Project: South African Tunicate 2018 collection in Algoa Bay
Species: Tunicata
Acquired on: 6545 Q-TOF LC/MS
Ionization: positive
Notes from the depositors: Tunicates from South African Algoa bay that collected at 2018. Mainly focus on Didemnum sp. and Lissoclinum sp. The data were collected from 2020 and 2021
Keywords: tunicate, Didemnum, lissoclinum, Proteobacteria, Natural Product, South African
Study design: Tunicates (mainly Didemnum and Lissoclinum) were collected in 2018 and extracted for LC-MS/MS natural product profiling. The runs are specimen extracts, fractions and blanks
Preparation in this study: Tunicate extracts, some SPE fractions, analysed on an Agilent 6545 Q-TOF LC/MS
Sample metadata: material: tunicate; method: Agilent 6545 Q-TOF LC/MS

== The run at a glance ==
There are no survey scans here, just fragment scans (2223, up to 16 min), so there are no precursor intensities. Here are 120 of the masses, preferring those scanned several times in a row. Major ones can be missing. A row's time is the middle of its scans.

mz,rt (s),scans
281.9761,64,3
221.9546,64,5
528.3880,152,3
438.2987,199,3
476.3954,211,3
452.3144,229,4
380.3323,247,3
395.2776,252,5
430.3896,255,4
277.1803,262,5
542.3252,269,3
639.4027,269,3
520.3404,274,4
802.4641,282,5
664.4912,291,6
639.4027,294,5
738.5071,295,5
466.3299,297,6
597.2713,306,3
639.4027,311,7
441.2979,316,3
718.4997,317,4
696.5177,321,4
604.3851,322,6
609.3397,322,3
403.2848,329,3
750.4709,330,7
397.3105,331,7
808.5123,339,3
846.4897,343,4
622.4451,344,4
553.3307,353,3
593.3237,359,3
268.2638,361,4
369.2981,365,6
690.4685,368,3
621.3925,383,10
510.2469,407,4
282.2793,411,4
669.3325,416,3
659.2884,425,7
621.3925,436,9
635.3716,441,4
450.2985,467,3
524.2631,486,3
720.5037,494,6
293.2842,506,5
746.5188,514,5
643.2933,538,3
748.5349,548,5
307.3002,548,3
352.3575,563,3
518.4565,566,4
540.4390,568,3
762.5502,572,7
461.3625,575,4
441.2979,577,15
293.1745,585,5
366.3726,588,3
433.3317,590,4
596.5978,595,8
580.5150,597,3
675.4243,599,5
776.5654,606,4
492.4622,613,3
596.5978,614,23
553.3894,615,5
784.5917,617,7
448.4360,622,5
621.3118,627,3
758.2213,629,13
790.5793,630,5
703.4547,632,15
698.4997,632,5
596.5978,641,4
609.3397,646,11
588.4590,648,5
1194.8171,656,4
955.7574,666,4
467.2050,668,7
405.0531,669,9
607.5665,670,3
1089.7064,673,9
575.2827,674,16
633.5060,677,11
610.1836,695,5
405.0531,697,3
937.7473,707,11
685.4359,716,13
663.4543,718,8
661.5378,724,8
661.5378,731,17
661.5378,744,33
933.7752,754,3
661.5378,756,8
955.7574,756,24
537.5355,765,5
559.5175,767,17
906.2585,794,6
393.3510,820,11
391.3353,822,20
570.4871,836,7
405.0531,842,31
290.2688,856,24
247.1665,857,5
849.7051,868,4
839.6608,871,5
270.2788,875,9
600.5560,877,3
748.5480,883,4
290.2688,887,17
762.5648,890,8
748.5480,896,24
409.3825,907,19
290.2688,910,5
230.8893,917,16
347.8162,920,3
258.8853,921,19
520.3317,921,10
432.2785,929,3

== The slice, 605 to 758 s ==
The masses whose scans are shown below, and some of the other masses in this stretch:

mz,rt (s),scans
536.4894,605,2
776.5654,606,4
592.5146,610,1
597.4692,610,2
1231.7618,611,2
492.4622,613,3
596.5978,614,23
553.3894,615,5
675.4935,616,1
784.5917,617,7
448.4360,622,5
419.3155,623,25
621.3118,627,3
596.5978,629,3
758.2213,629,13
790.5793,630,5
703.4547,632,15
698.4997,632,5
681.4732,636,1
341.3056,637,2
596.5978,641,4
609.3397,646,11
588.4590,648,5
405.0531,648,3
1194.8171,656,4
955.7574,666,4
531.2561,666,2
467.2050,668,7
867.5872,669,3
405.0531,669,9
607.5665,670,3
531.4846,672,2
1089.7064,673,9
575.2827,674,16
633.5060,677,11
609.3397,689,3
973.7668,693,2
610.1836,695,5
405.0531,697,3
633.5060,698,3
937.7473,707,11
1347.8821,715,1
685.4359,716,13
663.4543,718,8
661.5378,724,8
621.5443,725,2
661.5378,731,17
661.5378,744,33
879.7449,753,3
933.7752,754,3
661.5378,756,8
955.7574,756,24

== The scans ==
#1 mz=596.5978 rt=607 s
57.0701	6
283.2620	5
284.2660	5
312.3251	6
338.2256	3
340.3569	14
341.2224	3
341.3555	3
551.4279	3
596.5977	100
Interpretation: Ion formula probably C38H78NO3+.
Fragment ions: m/z 596.5977 precursor; m/z 340.3569 C22H46NO+; m/z 312.3251 C20H42NO+; m/z 283.2620 C18H35O2+; m/z 57.0701 C4H9+

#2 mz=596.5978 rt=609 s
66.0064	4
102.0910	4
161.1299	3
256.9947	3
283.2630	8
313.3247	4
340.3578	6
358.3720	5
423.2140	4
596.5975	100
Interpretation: The ion is C38H78NO3+.

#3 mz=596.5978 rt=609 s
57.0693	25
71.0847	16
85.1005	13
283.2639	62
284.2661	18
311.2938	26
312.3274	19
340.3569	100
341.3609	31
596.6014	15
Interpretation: Ion formula probably C38H78NO3+.
Fragment ions: m/z 596.6014 precursor; m/z 340.3569 C22H46NO+; m/z 312.3274 C20H42NO+; m/z 311.2938 C20H39O2+; m/z 283.2639 C18H35O2+; m/z 85.1005 C6H13+; m/z 71.0847 C5H11+; m/z 57.0693 C4H9+

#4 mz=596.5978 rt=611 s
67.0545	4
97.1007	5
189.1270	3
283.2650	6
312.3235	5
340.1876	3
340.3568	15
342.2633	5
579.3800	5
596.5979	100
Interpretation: Ion formula probably C38H78NO3+.

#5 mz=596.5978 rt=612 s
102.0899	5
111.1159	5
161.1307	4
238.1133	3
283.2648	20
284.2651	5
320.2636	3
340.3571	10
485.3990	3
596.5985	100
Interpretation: Ion formula probably C38H78NO3+.

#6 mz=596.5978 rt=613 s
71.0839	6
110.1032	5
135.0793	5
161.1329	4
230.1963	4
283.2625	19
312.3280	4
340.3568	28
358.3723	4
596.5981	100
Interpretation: The ion is C38H78NO3+.
Fragment ions: m/z 596.5981 precursor; m/z 340.3568 C22H46NO+; m/z 283.2625 C18H35O2+; m/z 161.1329 C12H17+

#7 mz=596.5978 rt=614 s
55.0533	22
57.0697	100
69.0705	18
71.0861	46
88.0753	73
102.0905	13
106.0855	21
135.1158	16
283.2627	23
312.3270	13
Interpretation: The ion is C38H78NO3+.
Fragment ions: m/z 312.3270 C20H42NO+; m/z 283.2627 C18H35O2+; m/z 135.1158 C10H15+; m/z 71.0861 C5H11+; m/z 69.0705 C5H9+; m/z 57.0697 C4H9+; m/z 55.0533 C4H7+

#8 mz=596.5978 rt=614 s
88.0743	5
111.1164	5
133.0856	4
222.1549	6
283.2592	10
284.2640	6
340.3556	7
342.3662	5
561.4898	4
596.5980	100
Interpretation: Ion formula probably C38H78NO3+.

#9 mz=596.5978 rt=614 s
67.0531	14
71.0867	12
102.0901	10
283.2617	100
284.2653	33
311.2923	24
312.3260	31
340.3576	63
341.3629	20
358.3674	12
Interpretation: The ion is C38H78NO3+. A better scan would help confirm this.
Fragment ions: m/z 358.3674 C22H48NO2+; m/z 340.3576 C22H46NO+; m/z 312.3260 C20H42NO+; m/z 283.2617 C18H35O2+

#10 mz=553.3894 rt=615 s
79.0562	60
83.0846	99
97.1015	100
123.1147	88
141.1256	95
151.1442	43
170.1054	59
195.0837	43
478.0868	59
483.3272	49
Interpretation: Ion formula probably C33H54NaO5+. A better scan would help confirm this. Much of the strong signal is not assigned to this ion.

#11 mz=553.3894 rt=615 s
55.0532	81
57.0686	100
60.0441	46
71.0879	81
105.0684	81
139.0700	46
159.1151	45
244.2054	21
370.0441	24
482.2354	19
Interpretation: Ion formula probably C33H54NaO5+. A better scan would help confirm this.

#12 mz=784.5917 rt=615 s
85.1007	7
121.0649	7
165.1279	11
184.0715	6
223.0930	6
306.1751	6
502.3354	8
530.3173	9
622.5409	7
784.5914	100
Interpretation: Losses from the precursor: C6H10O5 to 622.5409. Low-mass fragments fit 165.1279 C11H17O+, 121.0649 C8H9O+, 85.1007 C6H13+. No confident formula. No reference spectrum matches.

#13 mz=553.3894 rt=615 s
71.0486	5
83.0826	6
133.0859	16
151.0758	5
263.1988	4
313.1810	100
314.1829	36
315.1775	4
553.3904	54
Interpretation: Ion formula probably C30H58NaO5S+.
Ranked candidates for C30H58O5S [M+Na]+: Didodecyl 3,3'-sulphinylbispropionate, CCCCCCCCCCCCOC(=O)CC[S+]([O-])CCC(=O)OCCCCCCCCCCCC (0.20); other (0.80)
Fragment ions: m/z 553.3904 precursor; m/z 313.1810 C15H30NaO3S+; m/z 263.1988 C15H28NaO2+; m/z 151.0758 C9H11O2+; m/z 71.0486 C4H7O+

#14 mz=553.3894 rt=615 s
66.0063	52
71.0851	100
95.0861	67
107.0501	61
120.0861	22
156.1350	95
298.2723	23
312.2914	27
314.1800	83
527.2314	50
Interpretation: Ion formula probably C33H54NaO5+. A better scan would help confirm this.

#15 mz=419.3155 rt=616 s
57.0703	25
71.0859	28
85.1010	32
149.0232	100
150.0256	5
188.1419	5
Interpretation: Formula candidates: C26H43O4+, score 0.79. If right, neutral C26H42O4, [M+H]+. Under C26H43O4+: fragments: 149.0232 C8H5O3+, 85.1010 C6H13+, 71.0859 C5H11+, 57.0703 C4H9+. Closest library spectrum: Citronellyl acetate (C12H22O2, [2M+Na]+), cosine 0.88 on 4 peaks; too weak to name it.

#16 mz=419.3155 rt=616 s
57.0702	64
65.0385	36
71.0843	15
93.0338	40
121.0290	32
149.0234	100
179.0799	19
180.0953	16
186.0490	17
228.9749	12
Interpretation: [M+H]+, C26H42O4, CC(C)CCCCCCOC(=O)c1ccccc1C(=O)OCCCCCCC(C)C, Diisononyl phthalate [level 2] No standard was run, so an isomer is possible.
Fragment ions: m/z 149.0234 C8H5O3+; m/z 121.0290 C7H5O2+; m/z 93.0338 C6H5O+; m/z 65.0385 C5H5+; m/z 57.0702 C4H9+

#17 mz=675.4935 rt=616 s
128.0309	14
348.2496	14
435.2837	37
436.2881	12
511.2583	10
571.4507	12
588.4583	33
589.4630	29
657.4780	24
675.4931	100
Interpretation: Likely formula C37H68N2O7 ([M+Na]+, ion C37H68N2NaO7+).
Ranked candidates for C37H68N2O7 [M+Na]+: CC(C)CCCCCCCC=CCCC(=O)OC(CCCCCCCCCCCC(C)C)CC(=O)NCC(=O)NC(CO)C(=O)O (0.45); CCCCCC=CCCCCCCCC(=O)OC(CCCCCCCC)CCCCCCCC(=O)NCC(=O)NC(CO)C(=O)O (0.04); other (0.51)
Fragment ions: m/z 675.4931 precursor; m/z 657.4780 C37H66N2NaO6+; m/z 588.4583 C34H63NNaO5+; m/z 348.2496 C19H35NNaO3+; m/z 128.0309 C3H7NNaO3+

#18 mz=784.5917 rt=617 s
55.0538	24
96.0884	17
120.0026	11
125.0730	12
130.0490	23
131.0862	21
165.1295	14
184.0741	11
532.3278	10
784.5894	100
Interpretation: Low-mass fragments fit 131.0862 C10H11+, 130.0490 C5H8NO3+, 55.0538 C4H7+. No confident formula. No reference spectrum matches.

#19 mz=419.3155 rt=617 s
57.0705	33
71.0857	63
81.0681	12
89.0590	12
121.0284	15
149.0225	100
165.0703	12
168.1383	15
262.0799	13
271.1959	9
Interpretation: Likely formula C26H42O4 ([M+H]+, ion C26H43O4+).
Fragment ions: m/z 165.0703 C13H9+; m/z 149.0225 C8H5O3+; m/z 121.0284 C7H5O2+; m/z 71.0857 C5H11+; m/z 57.0705 C4H9+

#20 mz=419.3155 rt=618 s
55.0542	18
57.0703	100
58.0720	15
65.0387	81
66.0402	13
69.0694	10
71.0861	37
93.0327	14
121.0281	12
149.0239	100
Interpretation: Level 2: Diisononyl phthalate | C26H42O4 | [M+H]+ | CC(C)CCCCCCOC(=O)c1ccccc1C(=O)OCCCCCCC(C)C No standard was run, so an isomer is possible.
Fragment ions: m/z 149.0239 C8H5O3+; m/z 121.0281 C7H5O2+; m/z 93.0327 C6H5O+; m/z 71.0861 C5H11+; m/z 65.0387 C5H5+; m/z 57.0703 C4H9+

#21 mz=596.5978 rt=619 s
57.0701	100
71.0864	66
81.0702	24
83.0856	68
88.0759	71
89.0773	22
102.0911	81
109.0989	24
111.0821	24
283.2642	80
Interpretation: The ion is C38H78NO3+.
Fragment ions: m/z 283.2642 C18H35O2+; m/z 83.0856 C6H11+; m/z 81.0702 C6H9+; m/z 71.0864 C5H11+; m/z 57.0701 C4H9+

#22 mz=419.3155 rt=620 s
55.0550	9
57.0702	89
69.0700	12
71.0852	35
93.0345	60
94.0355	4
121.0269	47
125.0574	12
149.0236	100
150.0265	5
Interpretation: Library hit: Diisononyl phthalate; C26H42O4; [M+H]+; CC(C)CCCCCCOC(=O)c1ccccc1C(=O)OCCCCCCC(C)C. Isomers are not excluded.
Fragment ions: m/z 149.0236 C8H5O3+; m/z 71.0852 C5H11+; m/z 57.0702 C4H9+

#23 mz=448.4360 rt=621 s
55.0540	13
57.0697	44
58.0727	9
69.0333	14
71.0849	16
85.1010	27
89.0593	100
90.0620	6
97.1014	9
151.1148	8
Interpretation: Likely formula C26H54O4 ([M+NH4]+, ion C26H58NO4+). Class: Organooxygen compounds.
Ranked candidates for C26H54O4 [M+NH4]+: 2-[2-(2-icosoxyethoxy)ethoxy]ethanol, CCCCCCCCCCCCCCCCCCCCOCCOCCOCCO (0.49); 1-[2-[2-(2-decoxyethoxy)ethoxy]ethoxy]decane, CCCCCCCCCCOCCOCCOCCOCCCCCCCCCC (0.10); other (0.41)
Fragment ions: m/z 97.1014 C7H13+; m/z 85.1010 C6H13+; m/z 71.0849 C5H11+; m/z 69.0333 C4H5O+; m/z 57.0697 C4H9+; m/z 55.0540 C4H7+

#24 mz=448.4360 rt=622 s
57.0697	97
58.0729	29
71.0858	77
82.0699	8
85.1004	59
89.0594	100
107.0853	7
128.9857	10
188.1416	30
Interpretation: Likely formula C26H54O4 ([M+NH4]+, ion C26H58NO4+).
Ranked candidates for C26H54O4 [M+NH4]+: 2-[2-(2-icosoxyethoxy)ethoxy]ethanol, CCCCCCCCCCCCCCCCCCCCOCCOCCOCCO (0.49); 1-[2-[2-(2-decoxyethoxy)ethoxy]ethoxy]decane, CCCCCCCCCCOCCOCCOCCOCCCCCCCCCC (0.10); other (0.41)
Fragment ions: m/z 107.0853 C8H11+; m/z 85.1004 C6H13+; m/z 71.0858 C5H11+; m/z 57.0697 C4H9+

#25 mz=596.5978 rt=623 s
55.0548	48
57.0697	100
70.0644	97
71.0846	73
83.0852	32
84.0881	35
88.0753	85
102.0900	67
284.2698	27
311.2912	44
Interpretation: The ion is C38H78NO3+.
Fragment ions: m/z 83.0852 C6H11+; m/z 71.0846 C5H11+; m/z 57.0697 C4H9+; m/z 55.0548 C4H7+

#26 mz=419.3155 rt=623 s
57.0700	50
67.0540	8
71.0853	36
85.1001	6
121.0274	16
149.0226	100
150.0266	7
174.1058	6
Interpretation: Diisononyl phthalate, C26H42O4, [M+H]+, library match (level 2). SMILES CC(C)CCCCCCOC(=O)c1ccccc1C(=O)OCCCCCCC(C)C Stereochemistry is not determined.
Fragment ions: m/z 149.0226 C8H5O3+; m/z 121.0274 C7H5O2+; m/z 85.1001 C6H13+; m/z 71.0853 C5H11+; m/z 57.0700 C4H9+

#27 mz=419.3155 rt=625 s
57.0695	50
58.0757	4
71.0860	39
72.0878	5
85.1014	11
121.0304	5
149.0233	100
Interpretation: Level 2: Diisononyl phthalate | C26H42O4 | [M+H]+ | CC(C)CCCCCCOC(=O)c1ccccc1C(=O)OCCCCCCC(C)C Ambiguous: Maxacalcitol (C=C1C(=CC=C2CCCC3(C)C2CCC3C(C)OCCC(C)(C)O)CC(O)CC1O) fits too.
Fragment ions: m/z 149.0233 C8H5O3+; m/z 85.1014 C6H13+; m/z 71.0860 C5H11+; m/z 57.0695 C4H9+

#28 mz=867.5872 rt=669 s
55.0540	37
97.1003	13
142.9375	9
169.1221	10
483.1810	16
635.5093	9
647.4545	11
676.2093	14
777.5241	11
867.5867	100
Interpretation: Low-mass fragments fit 97.1003 C7H13+, 55.0540 C4H7+. No confident formula. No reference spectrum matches.

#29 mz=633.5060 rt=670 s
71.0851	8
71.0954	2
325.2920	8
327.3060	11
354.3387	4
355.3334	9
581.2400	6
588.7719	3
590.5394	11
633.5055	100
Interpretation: Ion formula probably C34H69N2O8+. A better scan would help confirm this.

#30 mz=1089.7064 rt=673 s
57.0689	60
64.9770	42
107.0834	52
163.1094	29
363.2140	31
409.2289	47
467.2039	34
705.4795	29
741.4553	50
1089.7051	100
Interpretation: No confident formula. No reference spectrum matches.

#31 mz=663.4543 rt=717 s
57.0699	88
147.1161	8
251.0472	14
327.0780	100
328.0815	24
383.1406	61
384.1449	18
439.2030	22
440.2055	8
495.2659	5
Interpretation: Likely formula C42H63O4P ([M+H]+, ion C42H64O4P+).
Ranked candidates for C42H63O4P [M+H]+: Tris(2,4-di-tert-butylphenyl)phosphate, CC(C)(C)c1ccc(OP(=O)(Oc2ccc(C(C)(C)C)cc2C(C)(C)C)Oc2ccc(C(C)(C)C)cc2C(C)(C)C)c(C(C)(C)C)c1 (0.47); tris[2-(2,4,4-trimethylpentan-2-yl)phenyl] phosphate, CC(C)(C)CC(C)(C)c1ccccc1OP(=O)(Oc1ccccc1C(C)(C)CC(C)(C)C)Oc1ccccc1C(C)(C)CC(C)(C)C (0.05); other (0.48)
Fragment ions: m/z 495.2659 C30H40O4P+; m/z 439.2030 C26H32O4P+; m/z 383.1406 C22H24O4P+; m/z 327.0780 C18H16O4P+; m/z 251.0472 C12H12O4P+; m/z 147.1161 C11H15+; m/z 57.0699 C4H9+

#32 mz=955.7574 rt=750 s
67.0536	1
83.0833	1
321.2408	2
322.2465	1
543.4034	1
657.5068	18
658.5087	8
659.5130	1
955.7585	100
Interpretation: Likely formula C57H104O9 ([M+Na]+, ion C57H104NaO9+). Class: Glycerolipids.
Fragment ions: m/z 955.7585 precursor; m/z 67.0536 C5H7+

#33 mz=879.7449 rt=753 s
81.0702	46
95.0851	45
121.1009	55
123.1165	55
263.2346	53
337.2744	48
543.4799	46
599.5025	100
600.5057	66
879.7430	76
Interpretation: Ion formula probably C57H99O6+.
Fragment ions: m/z 879.7430 precursor; m/z 599.5025 C39H67O4+; m/z 543.4799 C36H63O3+; m/z 337.2744 C21H37O3+; m/z 123.1165 C9H15+; m/z 121.1009 C9H13+; m/z 95.0851 C7H11+; m/z 81.0702 C6H9+

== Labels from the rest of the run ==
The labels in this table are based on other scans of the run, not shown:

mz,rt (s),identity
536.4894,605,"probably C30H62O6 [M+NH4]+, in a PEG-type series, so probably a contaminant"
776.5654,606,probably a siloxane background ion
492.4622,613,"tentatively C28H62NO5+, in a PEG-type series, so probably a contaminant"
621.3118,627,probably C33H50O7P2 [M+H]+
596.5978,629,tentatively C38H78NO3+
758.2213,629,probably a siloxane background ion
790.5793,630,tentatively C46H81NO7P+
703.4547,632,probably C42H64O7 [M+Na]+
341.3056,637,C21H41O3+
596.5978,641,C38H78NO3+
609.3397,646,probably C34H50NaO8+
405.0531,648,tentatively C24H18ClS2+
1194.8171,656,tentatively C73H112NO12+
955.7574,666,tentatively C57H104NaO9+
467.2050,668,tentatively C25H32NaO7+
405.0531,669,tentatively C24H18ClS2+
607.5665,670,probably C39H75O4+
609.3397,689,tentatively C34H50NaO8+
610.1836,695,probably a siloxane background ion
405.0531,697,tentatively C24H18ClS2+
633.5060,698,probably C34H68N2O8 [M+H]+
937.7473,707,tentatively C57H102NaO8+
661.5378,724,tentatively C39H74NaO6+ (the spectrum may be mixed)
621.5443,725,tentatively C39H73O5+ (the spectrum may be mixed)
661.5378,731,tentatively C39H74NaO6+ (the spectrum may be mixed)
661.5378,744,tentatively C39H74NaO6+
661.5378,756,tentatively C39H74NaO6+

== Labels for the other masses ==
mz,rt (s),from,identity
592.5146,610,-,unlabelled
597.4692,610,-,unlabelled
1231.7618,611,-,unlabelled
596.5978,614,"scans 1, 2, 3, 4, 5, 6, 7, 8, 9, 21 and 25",tentatively C38H78NO3+
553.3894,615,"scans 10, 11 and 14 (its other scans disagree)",tentatively C33H54NaO5+ (the spectrum may be mixed)
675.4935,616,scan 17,probably C37H68N2O7 [M+Na]+
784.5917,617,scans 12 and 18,unlabelled
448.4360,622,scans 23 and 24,"probably C26H54O4 [M+NH4]+, in a PEG-type series, so probably a contaminant"
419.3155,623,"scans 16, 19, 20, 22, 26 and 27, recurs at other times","putatively Diisononyl phthalate or an isomer, C26H42O4 [M+H]+, usually a lab contaminant (perhaps background, or a peak's tail)"
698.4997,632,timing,probably [M+NH4]+ of the molecule that gives 703.4547 (C42H64O7)
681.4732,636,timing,probably [M+H]+ of the molecule that gives 703.4547 (C42H64O7)
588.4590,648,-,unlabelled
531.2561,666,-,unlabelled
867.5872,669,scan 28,unlabelled
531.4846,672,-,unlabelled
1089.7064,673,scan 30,unlabelled
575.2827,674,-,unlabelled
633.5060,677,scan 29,tentatively C34H69N2O8+
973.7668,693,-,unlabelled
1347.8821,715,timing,probably [2M+Na]+ of the molecule that gives 663.4543 (C42H63O4P)
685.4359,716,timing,probably [M+Na]+ of the molecule that gives 663.4543 (C42H63O4P)
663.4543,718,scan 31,probably C42H63O4P [M+H]+
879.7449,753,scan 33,tentatively C57H99O6+
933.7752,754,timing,probably [M+H]+ of the molecule that gives 955.7574 (C57H104O9)
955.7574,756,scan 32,probably C57H104O9 [M+Na]+

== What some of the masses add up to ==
- At 632 s, 3 masses probably come from one molecule, C42H64O7: 703.4547 [M+Na]+, 681.4732 [M+H]+ and 698.4997 [M+NH4]+.
- At 718 s, 3 masses probably come from one molecule, C42H63O4P: 663.4543 [M+H]+, 685.4359 [M+Na]+ and 1347.8821 [2M+Na]+.
- At 756 s, 2 masses probably come from one molecule, C57H104O9: 955.7574 [M+Na]+ and 933.7752 [M+H]+.